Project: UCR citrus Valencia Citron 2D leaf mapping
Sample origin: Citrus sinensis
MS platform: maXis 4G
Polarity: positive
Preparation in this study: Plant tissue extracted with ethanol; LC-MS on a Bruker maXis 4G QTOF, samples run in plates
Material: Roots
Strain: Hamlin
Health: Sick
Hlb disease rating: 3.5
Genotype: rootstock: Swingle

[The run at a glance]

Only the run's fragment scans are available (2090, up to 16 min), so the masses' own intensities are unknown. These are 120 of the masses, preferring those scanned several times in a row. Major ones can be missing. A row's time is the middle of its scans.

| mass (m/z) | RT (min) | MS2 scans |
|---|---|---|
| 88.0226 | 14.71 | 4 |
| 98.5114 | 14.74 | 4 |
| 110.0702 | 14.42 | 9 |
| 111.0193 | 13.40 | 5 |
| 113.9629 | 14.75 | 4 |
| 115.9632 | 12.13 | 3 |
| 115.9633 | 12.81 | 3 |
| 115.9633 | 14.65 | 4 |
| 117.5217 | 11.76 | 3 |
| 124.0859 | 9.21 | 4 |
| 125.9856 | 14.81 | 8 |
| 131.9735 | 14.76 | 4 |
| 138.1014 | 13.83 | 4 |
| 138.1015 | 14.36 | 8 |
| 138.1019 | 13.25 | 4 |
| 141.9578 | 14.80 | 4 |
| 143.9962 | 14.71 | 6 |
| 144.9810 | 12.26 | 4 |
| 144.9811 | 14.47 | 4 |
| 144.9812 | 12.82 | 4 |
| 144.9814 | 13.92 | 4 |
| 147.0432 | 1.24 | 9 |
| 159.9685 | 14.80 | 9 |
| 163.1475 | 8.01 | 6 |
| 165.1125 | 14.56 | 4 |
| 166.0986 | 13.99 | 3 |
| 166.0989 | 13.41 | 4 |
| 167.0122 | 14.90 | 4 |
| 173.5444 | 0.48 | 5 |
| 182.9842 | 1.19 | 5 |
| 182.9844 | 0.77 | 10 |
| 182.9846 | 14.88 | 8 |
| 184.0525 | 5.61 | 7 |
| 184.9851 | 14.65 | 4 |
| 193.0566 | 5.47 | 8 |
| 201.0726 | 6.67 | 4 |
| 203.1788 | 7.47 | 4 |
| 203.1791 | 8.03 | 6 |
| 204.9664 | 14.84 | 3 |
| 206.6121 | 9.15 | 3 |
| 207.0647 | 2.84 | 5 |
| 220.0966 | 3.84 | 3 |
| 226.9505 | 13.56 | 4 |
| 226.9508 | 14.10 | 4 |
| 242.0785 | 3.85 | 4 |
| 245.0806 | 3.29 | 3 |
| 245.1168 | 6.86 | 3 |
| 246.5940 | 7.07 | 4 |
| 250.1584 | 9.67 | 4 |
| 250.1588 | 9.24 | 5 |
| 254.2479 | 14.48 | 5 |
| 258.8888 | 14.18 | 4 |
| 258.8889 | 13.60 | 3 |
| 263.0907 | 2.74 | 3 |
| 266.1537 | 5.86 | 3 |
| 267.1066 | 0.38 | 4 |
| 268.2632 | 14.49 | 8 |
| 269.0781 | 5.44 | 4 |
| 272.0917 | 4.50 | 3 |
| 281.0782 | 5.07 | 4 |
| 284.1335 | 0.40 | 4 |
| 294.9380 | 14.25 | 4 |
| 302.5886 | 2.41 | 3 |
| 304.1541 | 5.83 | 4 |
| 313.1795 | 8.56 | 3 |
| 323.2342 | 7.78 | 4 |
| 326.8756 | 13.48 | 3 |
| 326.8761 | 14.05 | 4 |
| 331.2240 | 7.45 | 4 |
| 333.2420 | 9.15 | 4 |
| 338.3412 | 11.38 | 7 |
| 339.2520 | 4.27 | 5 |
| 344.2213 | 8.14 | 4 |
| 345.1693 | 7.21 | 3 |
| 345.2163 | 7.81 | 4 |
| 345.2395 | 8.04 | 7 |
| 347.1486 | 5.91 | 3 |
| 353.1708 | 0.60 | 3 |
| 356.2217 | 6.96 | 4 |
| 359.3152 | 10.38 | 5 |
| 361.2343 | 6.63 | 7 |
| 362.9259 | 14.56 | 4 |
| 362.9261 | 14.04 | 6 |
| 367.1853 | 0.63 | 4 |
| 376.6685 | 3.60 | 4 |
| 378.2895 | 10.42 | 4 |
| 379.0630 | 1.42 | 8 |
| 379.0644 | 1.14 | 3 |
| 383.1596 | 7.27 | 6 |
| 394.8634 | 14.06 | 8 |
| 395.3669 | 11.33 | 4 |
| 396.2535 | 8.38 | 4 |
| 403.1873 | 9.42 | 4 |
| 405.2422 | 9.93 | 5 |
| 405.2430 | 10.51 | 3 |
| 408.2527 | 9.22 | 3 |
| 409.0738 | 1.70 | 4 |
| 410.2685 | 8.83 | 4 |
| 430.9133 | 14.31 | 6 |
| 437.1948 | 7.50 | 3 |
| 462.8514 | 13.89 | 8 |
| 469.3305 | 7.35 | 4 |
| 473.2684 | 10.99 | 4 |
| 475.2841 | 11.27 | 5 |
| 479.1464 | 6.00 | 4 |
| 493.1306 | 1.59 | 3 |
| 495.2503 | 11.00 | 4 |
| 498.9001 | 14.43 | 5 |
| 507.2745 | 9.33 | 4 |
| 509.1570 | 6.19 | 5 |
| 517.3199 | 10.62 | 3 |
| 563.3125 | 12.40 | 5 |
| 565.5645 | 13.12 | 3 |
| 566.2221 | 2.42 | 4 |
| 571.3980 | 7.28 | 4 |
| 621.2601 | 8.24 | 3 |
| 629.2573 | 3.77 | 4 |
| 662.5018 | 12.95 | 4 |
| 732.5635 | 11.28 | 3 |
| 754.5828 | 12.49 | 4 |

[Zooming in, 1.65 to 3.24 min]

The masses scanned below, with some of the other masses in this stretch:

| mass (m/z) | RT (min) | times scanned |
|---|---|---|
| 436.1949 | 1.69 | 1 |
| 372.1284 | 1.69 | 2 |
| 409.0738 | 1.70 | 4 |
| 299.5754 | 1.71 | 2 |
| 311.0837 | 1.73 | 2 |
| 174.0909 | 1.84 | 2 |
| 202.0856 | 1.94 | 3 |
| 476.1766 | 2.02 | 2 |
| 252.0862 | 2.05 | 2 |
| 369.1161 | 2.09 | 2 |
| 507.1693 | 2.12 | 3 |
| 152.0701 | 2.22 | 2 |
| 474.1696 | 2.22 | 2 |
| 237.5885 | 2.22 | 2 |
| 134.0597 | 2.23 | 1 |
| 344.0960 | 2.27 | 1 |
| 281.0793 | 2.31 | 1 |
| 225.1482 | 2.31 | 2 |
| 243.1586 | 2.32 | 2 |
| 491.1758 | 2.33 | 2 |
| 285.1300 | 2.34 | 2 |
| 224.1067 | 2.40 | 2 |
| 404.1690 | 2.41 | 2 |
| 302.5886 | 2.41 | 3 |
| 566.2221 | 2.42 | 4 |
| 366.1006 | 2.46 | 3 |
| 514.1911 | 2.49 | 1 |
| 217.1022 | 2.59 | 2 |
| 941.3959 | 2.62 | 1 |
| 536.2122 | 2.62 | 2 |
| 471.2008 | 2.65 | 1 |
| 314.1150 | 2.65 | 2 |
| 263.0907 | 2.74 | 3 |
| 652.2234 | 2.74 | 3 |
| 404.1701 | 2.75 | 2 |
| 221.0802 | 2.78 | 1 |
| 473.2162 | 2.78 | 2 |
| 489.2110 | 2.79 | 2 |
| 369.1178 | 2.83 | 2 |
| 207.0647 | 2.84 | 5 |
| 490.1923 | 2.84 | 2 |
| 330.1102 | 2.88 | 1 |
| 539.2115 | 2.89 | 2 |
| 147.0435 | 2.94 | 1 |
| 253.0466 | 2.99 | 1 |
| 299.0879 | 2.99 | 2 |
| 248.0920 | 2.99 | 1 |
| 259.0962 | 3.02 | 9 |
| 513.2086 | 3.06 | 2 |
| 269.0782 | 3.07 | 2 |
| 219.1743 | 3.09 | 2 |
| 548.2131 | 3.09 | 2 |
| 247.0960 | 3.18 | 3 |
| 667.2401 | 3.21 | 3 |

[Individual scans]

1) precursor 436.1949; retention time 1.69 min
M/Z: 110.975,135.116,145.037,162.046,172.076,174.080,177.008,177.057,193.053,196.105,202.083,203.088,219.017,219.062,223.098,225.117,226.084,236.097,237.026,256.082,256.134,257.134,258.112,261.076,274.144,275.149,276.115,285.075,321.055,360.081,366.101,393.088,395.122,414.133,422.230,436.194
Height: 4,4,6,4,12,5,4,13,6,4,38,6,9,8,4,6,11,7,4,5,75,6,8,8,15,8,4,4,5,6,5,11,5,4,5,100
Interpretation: Tentative composition C22H30NO8+. This scan alone may not settle the call.
Peak assignments:
135.116: C10H15+
172.076: C11H10NO+
226.084: C14H12NO2+
256.082: C11H14NO6+
256.134: C16H18NO2+
258.112: C15H16NO3+
261.076: C14H13O5+
274.144: C16H20NO3+
275.149: C13H23O6+
436.194: C22H30NO8+ precursor

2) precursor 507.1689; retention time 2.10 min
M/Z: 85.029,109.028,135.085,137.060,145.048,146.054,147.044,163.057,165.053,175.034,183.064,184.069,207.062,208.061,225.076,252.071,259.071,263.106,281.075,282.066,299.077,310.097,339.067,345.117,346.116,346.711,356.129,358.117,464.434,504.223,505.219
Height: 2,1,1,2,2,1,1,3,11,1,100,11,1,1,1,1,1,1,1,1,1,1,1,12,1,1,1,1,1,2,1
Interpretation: C21H31O14+; most likely C21H30O14 as [M+H]+. No structure assigned. Likely class: Organooxygen compounds.
Peak assignments:
165.053: C9H9O3+
183.064: C9H11O4+
345.117: C15H21O9+

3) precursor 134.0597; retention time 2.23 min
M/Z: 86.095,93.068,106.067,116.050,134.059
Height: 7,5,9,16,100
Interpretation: C8H8NO+; most likely C8H7NO as [M+H]+. No structure assigned.

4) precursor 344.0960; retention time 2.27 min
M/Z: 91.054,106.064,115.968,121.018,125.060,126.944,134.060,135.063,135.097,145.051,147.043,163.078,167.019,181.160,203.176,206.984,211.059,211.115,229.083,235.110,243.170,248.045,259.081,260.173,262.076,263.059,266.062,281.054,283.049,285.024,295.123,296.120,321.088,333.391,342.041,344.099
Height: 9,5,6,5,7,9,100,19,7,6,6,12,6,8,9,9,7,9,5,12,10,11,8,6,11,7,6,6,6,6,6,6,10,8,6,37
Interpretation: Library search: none. Formula: undetermined. By mass alone: 125.060 C7H9O2+, 91.054 C7H7+.

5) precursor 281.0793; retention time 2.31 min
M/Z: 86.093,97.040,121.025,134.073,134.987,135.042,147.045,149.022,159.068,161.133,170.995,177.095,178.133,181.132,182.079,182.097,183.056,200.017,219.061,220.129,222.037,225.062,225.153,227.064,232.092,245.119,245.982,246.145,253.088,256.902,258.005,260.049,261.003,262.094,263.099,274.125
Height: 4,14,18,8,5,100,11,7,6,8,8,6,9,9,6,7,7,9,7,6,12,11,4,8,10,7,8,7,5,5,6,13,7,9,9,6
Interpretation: The ion is C15H14NaO4+. Another ion of the same compound would help confirm this.
Peak assignments:
121.025: C5H6NaO2+
149.022: C8H5O3+

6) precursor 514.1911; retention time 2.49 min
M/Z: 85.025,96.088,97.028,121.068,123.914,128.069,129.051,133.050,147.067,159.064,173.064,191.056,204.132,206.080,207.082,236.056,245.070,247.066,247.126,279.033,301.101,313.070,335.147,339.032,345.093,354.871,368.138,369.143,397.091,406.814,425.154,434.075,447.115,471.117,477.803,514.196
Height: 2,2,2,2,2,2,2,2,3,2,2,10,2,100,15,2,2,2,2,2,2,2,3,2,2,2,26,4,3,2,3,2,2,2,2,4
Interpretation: C23H32NO12+; most likely C23H31NO12 as [M+H]+. No structure assigned.
Possible structures for C23H31NO12 [M+H]+ (probability):
0.14 COc1cc(=O)n(C)c2c(OC3OC(COC4OC(C)C(O)C(O)C4O)C(O)C(O)C3O)cccc12 (in silico)
0.86 other
Peak assignments:
206.080: C11H12NO3+

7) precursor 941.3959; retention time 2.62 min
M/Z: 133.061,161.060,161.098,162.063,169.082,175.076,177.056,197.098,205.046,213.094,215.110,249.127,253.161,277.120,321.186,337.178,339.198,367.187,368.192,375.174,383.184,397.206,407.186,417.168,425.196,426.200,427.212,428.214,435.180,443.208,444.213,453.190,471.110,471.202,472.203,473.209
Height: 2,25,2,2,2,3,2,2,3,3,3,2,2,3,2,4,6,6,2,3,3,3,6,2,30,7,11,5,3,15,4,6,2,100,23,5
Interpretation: The ion is C52H61O16+.
Peak assignments:
161.060: C10H9O2+
339.198: C15H31O8+
367.187: C23H27O4+
425.196: C25H29O6+
453.190: C26H29O7+

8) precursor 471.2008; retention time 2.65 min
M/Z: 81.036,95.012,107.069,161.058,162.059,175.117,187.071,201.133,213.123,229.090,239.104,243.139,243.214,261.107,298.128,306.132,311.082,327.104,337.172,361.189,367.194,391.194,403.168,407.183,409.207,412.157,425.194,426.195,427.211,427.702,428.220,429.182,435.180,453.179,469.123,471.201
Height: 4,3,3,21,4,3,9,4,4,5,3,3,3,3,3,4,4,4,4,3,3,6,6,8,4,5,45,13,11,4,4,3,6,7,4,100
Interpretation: [M+H]+ of C26H30O8; best candidate, uncertain: Limonin, CC1(C)OC2CC(=O)OCC23C1CC(=O)C1(C)C3CCC2(C)C(c3ccoc3)OC(=O)C3OC321.
Possible structures for C26H30O8 [M+H]+ (probability):
0.56 Limonin, CC1(C)OC2CC(=O)OCC23C1CC(=O)C1(C)C3CCC2(C)C(c3ccoc3)OC(=O)C3OC321
0.05 CC1(C)OC2CC(=O)OCC23C1CC(=O)C1(C)C3CCC2(C)C(c3ccco3)OC(=O)C3OC321
0.04 CC1(O)CC2CC(=O)OCC23C1CC(=O)C1(C)C3CCC2(C)C(c3ccoc3)OC(=O)C3OC321
0.03 CC1(C)OC2CC(=O)OCC23C1C(=O)CC1(C)C3CCC2(C)C(c3ccoc3)OC(=O)C3OC321
0.32 other
Peak assignments:
95.012: C5H3O2+
107.069: C4H11O3+
161.058: C10H9O2+
229.090: C7H17O8+
239.104: C16H15O2+
243.139: C16H19O2+
327.104: C15H19O8+
407.183: C25H27O5+ (loss of CH2O2 + H2O)
425.194: C25H29O6+ (loss of CH2O2)
427.211: C25H31O6+ (loss of CO2)
435.180: C26H27O6+ (loss of 2 H2O)
471.201: C26H31O8+ precursor

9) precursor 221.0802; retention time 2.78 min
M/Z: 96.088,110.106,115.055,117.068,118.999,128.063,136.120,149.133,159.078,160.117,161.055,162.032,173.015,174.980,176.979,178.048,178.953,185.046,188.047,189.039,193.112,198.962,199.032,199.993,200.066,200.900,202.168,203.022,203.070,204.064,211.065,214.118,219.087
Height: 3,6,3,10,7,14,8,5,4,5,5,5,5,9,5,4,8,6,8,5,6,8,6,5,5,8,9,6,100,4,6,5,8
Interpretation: Tentative composition C12H13O4+.
Peak assignments:
203.070: C12H11O3+ (loss of H2O)

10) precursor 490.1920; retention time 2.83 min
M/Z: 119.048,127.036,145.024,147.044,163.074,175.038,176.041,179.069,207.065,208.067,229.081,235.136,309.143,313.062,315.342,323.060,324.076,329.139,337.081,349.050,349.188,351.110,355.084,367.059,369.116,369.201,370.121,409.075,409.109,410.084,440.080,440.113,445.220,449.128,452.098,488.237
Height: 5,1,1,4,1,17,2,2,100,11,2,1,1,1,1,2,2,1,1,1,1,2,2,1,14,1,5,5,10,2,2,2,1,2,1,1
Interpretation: C21H32NO12+; most likely C21H28O12 as [M+NH4]+. No structure assigned. Likely class: Cinnamic acids and derivatives.
Possible structures for C21H28O12 [M+NH4]+ (probability):
0.43 COc1cc(C=CC(=O)OCC2OC(OC(C)(C)C(=O)O)C(O)C(O)C2O)cc(OC)c1O
0.57 other
Peak assignments:
119.048: C8H7O+
175.038: C10H7O3+
207.065: C11H11O4+
369.116: C17H21O9+
409.109: C19H21O10+

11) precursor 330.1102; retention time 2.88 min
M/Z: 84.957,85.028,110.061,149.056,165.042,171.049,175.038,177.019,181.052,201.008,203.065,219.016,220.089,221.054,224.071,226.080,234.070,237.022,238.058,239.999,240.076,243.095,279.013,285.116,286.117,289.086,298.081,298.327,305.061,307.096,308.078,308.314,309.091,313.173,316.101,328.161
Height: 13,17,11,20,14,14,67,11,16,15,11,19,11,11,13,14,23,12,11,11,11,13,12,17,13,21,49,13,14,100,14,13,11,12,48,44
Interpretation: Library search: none. Formula: undetermined. Precursor loses CH4O to 298.081, CO2 to 286.117. By mass alone: 110.061 C6H8NO+.

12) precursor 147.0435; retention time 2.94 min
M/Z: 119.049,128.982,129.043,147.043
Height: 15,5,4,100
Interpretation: Tentative composition C9H7O2+.
Peak assignments:
119.049: C8H7O+ (loss of CO)
147.043: C9H7O2+ precursor

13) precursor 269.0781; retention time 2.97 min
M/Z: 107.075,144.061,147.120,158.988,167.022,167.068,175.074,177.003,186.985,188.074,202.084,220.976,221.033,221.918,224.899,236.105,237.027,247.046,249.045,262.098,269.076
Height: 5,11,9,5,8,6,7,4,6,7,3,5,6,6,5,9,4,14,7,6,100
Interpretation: Tentative composition C14H14NaO4+. Another ion of the same compound would help confirm this.

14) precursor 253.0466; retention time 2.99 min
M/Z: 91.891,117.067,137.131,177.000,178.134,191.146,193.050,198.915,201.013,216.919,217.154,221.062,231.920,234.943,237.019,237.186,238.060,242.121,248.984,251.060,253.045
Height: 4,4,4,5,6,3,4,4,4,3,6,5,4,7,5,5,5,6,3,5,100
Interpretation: Tentative composition C13H10NaO4+. Another ion of the same compound would help confirm this.

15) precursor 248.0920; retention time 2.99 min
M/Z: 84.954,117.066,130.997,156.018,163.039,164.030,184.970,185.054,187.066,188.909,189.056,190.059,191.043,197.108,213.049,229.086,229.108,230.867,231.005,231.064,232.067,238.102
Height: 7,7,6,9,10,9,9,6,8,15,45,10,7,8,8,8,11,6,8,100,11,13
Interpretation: Tentative composition C13H14NO4+.

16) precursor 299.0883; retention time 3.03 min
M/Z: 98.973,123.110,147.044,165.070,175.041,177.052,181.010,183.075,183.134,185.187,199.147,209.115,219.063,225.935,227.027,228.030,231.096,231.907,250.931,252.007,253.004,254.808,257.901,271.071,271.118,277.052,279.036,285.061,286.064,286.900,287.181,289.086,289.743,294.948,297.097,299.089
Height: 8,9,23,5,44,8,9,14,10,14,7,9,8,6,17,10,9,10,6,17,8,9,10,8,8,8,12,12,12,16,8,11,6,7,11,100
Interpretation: Tentative composition C15H16NaO5+. This scan alone may not settle the call.

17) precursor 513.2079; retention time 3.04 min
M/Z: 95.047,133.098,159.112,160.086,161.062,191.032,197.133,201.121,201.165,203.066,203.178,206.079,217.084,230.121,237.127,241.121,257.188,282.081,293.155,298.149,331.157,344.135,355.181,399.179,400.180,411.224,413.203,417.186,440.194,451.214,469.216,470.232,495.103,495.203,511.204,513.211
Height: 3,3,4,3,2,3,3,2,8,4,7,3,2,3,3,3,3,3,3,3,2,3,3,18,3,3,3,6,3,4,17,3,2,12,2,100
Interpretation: Tentative composition C26H34NaO9+. This scan alone may not settle the call.
Peak assignments:
197.133: C15H17+
203.066: C10H12NaO3+
237.127: C17H17O+
241.121: C16H17O2+
469.216: C25H34NaO7+ (loss of CO2)

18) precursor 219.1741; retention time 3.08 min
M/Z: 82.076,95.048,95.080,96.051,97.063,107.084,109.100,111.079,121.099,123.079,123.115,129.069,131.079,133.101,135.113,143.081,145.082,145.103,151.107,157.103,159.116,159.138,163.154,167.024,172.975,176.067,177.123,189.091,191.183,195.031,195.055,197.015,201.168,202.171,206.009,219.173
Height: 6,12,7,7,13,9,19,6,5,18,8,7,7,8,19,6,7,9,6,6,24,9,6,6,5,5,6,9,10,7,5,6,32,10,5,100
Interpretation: The ion is C15H23O+.

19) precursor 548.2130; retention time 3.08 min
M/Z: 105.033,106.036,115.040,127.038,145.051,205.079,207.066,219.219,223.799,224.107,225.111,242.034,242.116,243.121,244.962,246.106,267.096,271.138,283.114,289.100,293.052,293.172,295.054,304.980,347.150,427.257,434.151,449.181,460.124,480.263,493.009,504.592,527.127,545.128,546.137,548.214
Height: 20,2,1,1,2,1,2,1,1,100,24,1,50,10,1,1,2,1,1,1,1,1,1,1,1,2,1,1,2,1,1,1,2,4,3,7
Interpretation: Tentative composition C27H34NO11+. This scan alone may not settle the call.
Peak assignments:
105.033: C7H5O+
224.107: C15H14NO+
242.116: C15H16NO2+
548.214: C27H34NO11+ precursor

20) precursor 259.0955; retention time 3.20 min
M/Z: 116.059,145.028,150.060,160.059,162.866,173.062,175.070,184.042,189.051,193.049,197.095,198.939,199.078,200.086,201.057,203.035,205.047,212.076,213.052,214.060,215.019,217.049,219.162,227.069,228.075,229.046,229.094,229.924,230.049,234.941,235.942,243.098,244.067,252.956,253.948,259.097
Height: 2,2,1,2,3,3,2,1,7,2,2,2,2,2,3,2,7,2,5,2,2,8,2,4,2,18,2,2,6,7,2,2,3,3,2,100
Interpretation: Tentatively Xanthoxyletin, COc1c2c(cc3oc(=O)ccc13)OC(C)(C)C=C2 or a related isomer (C15H14O4, [M+H]+).

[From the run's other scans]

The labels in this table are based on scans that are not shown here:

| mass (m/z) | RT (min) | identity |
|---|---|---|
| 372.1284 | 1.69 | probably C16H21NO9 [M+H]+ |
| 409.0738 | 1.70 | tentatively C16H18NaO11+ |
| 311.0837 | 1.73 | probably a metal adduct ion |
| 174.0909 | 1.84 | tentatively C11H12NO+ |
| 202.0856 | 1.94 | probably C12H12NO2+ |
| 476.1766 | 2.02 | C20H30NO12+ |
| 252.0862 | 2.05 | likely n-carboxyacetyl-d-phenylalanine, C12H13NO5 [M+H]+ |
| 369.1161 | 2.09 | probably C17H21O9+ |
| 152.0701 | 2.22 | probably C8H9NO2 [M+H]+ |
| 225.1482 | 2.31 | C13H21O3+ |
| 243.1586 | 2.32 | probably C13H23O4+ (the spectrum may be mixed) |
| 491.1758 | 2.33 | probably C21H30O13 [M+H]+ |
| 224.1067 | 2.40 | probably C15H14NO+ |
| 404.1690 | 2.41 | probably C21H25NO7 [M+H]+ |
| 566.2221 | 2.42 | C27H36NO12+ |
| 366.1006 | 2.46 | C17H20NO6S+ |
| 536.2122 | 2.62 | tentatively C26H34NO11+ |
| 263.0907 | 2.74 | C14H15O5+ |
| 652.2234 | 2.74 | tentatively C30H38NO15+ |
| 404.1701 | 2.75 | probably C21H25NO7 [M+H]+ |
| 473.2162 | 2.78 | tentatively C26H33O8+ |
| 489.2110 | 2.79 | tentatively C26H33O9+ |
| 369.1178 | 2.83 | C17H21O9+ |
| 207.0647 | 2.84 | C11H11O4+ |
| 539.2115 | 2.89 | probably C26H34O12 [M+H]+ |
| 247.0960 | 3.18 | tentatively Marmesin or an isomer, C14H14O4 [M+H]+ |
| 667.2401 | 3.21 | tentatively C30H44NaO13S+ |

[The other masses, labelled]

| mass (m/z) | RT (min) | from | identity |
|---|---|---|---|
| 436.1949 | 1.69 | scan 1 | tentatively C22H30NO8+ |
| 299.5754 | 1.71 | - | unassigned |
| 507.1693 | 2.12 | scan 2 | probably C21H30O14 [M+H]+ |
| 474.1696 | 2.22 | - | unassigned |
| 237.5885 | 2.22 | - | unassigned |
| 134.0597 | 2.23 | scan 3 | probably C8H7NO [M+H]+ |
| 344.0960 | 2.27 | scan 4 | unassigned |
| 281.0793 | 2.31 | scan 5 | probably C15H14NaO4+ |
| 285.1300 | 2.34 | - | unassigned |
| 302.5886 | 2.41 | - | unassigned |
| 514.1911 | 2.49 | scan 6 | probably C23H31NO12 [M+H]+ |
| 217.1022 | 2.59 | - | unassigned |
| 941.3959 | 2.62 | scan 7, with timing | probably [2M+H]+ of the molecule that gives 471.2008 (tentatively Limonin) |
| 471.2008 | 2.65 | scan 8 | tentatively Limonin, C26H30O8 [M+H]+ |
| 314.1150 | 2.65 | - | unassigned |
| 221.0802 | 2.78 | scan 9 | tentatively C12H13O4+ |
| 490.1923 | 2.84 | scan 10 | probably C21H28O12 [M+NH4]+ |
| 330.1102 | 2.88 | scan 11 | unassigned |
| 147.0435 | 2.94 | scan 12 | tentatively C9H7O2+ |
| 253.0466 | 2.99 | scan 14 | tentatively C13H10NaO4+ |
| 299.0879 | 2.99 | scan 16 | tentatively C15H16NaO5+ |
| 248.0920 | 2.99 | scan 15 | tentatively C13H14NO4+ |
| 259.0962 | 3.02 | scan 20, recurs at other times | tentatively Xanthoxyletin or an isomer, C15H14O4 [M+H]+ (perhaps background, or a peak's tail) |
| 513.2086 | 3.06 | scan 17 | tentatively C26H34NaO9+ |
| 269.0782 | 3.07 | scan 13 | tentatively C14H14NaO4+ |
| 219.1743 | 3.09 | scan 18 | probably C15H23O+ |
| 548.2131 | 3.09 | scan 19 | tentatively C27H34NO11+ |

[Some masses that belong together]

- At 2.65 min, 2 masses probably come from one molecule, tentatively Limonin (C26H30O8): 471.2008 [M+H]+ and 941.3959 [2M+H]+.